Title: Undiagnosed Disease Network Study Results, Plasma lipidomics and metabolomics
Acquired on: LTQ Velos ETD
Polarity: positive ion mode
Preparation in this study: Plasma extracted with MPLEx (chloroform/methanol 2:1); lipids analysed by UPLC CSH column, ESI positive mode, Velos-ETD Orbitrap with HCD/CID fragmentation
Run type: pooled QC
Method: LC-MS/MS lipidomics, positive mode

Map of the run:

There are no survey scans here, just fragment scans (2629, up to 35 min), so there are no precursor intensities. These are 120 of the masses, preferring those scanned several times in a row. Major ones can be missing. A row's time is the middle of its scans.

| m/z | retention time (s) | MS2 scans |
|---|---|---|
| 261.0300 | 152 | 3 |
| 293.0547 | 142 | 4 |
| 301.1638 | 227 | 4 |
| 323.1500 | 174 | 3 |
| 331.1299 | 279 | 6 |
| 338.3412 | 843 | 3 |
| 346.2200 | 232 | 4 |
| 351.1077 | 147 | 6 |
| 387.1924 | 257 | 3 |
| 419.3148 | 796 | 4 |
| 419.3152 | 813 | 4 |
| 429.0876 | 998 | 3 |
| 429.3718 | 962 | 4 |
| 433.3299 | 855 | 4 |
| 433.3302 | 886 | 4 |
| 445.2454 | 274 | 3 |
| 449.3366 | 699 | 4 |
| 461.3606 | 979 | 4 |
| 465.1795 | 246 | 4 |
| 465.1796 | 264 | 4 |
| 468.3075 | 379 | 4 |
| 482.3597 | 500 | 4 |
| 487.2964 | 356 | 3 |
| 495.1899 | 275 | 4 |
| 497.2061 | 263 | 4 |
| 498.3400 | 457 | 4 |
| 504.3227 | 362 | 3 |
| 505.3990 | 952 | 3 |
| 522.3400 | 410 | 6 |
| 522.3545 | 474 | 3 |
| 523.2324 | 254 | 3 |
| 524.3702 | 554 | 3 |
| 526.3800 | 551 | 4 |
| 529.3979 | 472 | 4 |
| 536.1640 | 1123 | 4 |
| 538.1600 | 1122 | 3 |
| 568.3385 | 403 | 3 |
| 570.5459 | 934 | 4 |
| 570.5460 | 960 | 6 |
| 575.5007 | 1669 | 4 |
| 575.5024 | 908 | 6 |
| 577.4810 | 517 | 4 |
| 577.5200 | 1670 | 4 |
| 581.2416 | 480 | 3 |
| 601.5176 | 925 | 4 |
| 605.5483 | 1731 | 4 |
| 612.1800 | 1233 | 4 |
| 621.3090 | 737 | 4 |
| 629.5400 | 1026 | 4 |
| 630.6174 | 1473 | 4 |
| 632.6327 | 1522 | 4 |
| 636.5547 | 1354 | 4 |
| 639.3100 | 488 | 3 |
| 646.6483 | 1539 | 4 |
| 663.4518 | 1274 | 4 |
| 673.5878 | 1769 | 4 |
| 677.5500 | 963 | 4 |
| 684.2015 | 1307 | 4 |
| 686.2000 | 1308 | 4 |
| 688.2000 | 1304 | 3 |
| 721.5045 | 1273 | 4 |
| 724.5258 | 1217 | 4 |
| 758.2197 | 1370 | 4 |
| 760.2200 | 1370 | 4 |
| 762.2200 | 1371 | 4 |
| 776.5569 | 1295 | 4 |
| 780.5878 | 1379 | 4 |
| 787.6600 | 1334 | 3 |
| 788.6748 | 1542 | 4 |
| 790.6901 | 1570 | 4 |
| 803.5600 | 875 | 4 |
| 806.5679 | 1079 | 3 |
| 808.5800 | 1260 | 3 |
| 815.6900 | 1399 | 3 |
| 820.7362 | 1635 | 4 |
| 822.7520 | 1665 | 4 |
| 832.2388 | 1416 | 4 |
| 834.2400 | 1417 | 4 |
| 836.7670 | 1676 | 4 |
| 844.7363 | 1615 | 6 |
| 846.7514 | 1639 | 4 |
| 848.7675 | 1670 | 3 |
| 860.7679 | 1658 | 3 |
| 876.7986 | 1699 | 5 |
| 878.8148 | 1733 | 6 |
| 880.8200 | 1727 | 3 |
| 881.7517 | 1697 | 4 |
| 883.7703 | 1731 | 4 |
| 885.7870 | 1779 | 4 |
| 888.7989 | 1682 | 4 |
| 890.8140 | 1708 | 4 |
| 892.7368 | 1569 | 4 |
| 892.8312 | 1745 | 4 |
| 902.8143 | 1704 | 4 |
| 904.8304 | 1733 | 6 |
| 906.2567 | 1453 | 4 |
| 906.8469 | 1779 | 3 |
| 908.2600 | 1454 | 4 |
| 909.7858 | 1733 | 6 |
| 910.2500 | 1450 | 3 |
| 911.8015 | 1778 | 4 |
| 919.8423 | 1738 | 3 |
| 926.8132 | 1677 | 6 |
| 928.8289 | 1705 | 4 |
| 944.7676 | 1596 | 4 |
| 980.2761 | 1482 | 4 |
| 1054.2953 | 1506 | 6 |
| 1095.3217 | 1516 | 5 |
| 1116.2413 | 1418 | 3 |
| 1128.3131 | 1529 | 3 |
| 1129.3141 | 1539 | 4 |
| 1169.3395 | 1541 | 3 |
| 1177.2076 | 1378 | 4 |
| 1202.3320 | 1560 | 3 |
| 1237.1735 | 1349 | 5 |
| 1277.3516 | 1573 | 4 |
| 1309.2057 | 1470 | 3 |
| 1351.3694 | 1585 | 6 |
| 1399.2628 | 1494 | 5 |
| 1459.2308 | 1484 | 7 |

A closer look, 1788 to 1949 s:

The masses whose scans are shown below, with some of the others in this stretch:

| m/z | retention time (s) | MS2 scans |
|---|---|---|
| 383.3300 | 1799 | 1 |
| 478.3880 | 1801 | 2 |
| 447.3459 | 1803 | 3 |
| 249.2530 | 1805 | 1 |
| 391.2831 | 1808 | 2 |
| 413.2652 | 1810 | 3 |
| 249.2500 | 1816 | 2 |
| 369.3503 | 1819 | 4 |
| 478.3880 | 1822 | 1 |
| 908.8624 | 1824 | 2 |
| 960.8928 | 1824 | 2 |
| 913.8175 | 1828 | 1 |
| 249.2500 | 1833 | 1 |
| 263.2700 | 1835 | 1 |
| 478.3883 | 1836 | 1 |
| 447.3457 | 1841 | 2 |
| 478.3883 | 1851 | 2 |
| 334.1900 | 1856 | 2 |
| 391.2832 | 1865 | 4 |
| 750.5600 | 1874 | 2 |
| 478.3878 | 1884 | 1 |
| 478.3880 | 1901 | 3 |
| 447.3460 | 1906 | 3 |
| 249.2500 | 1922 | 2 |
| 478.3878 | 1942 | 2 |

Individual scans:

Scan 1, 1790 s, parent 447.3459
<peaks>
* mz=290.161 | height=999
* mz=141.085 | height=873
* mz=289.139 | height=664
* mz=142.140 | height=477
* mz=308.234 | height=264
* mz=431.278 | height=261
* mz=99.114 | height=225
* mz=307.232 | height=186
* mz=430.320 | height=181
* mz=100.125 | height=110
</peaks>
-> Best ion formula, uncertain: C28H47O4+. This scan alone may not settle the call. Some main peaks are unassigned, so the spectrum may be mixed.

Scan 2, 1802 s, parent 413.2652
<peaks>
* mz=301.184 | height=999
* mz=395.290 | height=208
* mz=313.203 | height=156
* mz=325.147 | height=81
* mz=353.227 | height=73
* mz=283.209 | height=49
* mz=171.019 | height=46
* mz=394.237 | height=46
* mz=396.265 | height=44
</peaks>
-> Best ion formula, uncertain: C24H38NaO4+. This scan alone may not settle the call.

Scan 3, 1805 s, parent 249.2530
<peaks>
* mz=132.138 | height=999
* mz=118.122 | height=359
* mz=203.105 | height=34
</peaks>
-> Fragments with one fitting formula: 132.138 C7H18NO+, 118.122 C6H16NO+.

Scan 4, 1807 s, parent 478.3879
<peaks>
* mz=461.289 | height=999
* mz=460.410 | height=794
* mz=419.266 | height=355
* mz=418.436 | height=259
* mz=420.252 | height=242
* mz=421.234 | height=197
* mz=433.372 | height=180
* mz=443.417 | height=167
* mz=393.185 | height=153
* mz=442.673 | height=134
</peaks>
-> Best ion formula, uncertain: C29H52NO4+. This scan alone may not settle the call.

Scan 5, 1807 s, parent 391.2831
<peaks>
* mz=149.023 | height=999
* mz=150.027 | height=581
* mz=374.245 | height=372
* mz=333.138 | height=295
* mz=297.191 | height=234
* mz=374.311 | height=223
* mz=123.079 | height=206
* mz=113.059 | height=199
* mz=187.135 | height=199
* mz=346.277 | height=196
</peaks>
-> Ion C24H39O4+, likely [M+H]+ of C24H38O4; structure open.

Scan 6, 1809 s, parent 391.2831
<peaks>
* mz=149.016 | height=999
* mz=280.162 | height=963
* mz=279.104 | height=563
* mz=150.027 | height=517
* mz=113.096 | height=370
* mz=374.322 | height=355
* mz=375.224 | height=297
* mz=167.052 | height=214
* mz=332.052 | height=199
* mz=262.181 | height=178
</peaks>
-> Best ion formula, uncertain: C24H39O4+. Some main peaks are unassigned, so the spectrum may be mixed.

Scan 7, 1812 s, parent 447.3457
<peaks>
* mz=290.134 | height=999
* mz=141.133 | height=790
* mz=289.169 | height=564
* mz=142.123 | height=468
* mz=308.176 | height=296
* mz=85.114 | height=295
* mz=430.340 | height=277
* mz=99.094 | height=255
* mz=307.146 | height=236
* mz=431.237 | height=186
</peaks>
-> Best ion formula, uncertain: C28H47O4+. This scan alone may not settle the call. Some main peaks are unassigned, so the spectrum may be mixed.

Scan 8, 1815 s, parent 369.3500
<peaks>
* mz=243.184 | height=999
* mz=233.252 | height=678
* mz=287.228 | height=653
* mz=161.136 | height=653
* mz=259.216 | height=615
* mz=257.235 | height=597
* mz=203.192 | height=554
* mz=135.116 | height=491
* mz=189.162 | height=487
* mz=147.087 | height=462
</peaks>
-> The ion is C27H45+. This scan alone may not settle the call. Some main peaks are unassigned, so the spectrum may be mixed.

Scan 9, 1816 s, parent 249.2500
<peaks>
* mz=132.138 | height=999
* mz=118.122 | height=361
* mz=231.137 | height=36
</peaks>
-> Not annotated.

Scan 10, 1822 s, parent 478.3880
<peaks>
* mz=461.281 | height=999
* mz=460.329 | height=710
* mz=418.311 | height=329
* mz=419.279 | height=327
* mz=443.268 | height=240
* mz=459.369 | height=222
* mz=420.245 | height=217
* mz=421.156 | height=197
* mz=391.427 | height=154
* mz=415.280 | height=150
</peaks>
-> Best ion formula, uncertain: C29H52NO4+.

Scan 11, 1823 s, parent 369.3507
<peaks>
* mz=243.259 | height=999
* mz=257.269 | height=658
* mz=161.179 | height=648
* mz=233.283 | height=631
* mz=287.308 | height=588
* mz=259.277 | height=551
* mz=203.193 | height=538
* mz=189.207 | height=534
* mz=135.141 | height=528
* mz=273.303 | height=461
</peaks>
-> The ion is C27H45+. This scan alone may not settle the call. Some main peaks are unassigned, so the spectrum may be mixed.

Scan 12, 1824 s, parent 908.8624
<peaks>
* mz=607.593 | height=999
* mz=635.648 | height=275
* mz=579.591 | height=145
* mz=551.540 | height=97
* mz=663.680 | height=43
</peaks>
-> The ion is C57H114NO6+.

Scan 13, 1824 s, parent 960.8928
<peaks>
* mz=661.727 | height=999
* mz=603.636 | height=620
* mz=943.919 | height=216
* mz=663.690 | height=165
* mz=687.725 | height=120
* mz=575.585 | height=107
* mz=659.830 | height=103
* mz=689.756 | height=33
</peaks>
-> The ion is C61H118NO6+. This scan alone may not settle the call.

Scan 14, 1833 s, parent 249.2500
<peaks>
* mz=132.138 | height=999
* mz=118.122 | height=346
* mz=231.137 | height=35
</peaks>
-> Not annotated.

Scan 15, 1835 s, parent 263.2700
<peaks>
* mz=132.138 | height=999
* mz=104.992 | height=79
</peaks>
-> Best ion formula, uncertain: C14H35N2O2+. Estimated probability 0.74.
Peak formulas, by exact mass: 132.138 = C7H18NO+ loss of C7H17NO

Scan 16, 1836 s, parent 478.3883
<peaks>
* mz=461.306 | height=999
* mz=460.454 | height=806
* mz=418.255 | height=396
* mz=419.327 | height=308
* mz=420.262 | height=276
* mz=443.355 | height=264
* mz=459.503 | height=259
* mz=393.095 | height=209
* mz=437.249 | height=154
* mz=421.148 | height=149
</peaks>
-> Best ion formula, uncertain: C29H52NO4+. This scan alone may not settle the call.

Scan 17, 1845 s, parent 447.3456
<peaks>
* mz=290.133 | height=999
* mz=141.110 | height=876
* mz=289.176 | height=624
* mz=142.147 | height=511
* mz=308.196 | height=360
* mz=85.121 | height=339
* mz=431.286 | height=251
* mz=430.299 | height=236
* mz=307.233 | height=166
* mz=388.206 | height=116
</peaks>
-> Best ion formula, uncertain: C28H47O4+. This scan alone may not settle the call. Some main peaks are unassigned, so the spectrum may be mixed.

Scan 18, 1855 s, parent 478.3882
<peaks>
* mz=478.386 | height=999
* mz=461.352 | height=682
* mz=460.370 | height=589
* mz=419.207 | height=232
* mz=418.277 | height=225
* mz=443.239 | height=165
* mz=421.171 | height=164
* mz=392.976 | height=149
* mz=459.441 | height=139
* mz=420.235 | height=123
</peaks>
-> Best ion formula, uncertain: C29H52NO4+. This scan alone may not settle the call.

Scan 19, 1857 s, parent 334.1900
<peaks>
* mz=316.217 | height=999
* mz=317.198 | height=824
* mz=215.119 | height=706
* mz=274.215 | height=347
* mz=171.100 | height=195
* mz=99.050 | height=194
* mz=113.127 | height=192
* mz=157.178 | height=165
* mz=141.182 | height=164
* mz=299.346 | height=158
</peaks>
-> No confident match or formula.

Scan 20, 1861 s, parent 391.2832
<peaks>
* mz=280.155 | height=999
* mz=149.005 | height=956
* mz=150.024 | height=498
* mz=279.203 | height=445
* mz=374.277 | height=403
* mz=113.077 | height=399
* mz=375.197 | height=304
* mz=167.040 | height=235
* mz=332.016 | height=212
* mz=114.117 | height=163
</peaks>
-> The ion is C24H39O4+. This scan alone may not settle the call. Some main peaks are unassigned, so the spectrum may be mixed.

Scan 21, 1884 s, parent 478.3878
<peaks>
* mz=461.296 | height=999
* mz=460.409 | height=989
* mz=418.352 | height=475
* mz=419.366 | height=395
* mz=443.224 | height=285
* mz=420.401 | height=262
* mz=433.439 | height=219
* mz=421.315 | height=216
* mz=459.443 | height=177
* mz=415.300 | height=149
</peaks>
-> Best ion formula, uncertain: C29H52NO4+.

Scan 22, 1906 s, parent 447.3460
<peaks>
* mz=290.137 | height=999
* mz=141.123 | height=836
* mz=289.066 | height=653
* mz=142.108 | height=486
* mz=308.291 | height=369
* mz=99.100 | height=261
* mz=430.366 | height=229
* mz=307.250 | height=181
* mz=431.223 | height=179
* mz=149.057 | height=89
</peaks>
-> Best ion formula, uncertain: C28H47O4+. This scan alone may not settle the call. Some main peaks are unassigned, so the spectrum may be mixed.

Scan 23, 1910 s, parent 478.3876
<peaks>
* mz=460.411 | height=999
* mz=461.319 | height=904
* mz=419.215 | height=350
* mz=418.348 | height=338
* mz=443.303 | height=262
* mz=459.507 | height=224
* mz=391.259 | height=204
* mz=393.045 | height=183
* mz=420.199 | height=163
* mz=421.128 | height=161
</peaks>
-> Best ion formula, uncertain: C29H52NO4+. This scan alone may not settle the call.

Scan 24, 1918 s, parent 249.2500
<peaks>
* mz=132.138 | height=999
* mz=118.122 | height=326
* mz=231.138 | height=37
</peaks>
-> Not annotated.

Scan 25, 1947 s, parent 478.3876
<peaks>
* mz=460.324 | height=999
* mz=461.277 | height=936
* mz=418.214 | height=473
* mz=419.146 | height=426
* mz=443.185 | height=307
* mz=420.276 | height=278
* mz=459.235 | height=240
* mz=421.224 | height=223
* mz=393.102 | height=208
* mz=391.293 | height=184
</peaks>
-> Best ion formula, uncertain: C29H52NO4+. This scan alone may not settle the call.

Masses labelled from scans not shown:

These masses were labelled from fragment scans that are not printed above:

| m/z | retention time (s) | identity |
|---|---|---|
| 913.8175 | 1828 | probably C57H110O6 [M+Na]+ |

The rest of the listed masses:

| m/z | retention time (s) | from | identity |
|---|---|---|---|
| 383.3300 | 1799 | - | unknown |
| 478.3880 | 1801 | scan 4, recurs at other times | tentatively C29H52NO4+ (perhaps background, or a peak's tail) |
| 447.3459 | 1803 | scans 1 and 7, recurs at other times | tentatively C28H47O4+ (the spectrum may be mixed) (perhaps background, or a peak's tail) |
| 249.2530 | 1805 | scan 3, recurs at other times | unknown (perhaps background, or a peak's tail) |
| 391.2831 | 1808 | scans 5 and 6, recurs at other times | probably C24H38O4 [M+H]+ (perhaps background, or a peak's tail) |
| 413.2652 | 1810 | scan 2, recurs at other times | tentatively C24H38NaO4+ (perhaps background, or a peak's tail) |
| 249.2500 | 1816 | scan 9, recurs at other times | unknown (perhaps background, or a peak's tail) |
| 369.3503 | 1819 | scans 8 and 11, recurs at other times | probably C27H45+ (the spectrum may be mixed) (perhaps background, or a peak's tail) |
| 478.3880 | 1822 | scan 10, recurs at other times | tentatively C29H52NO4+ (perhaps background, or a peak's tail) |
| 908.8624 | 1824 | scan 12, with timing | probably [M+NH4]+ of the molecule that gives 913.8175 (C57H110O6) |
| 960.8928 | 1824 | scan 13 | probably C61H118NO6+ |
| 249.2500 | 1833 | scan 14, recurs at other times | unknown (perhaps background, or a peak's tail) |
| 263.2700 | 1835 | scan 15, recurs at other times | tentatively C14H35N2O2+ (perhaps background, or a peak's tail) |
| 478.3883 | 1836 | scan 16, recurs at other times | tentatively C29H52NO4+ (perhaps background, or a peak's tail) |
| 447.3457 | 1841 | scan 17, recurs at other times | tentatively C28H47O4+ (the spectrum may be mixed) (perhaps background, or a peak's tail) |
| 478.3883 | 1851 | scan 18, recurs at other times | tentatively C29H52NO4+ (perhaps background, or a peak's tail) |
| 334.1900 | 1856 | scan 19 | unknown |
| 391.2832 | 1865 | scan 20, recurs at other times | probably C24H39O4+ (the spectrum may be mixed) (perhaps background, or a peak's tail) |
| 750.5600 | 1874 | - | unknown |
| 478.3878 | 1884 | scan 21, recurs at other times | tentatively C29H52NO4+ (perhaps background, or a peak's tail) |
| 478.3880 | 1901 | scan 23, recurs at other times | tentatively C29H52NO4+ (perhaps background, or a peak's tail) |
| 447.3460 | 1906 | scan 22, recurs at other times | tentatively C28H47O4+ (the spectrum may be mixed) (perhaps background, or a peak's tail) |
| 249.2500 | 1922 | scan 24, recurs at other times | unknown (perhaps background, or a peak's tail) |
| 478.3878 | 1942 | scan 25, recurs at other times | tentatively C29H52NO4+ (perhaps background, or a peak's tail) |

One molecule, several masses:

- At 1828 s, 2 masses probably come from one molecule, C57H110O6: 913.8175 [M+Na]+ and 908.8624 [M+NH4]+.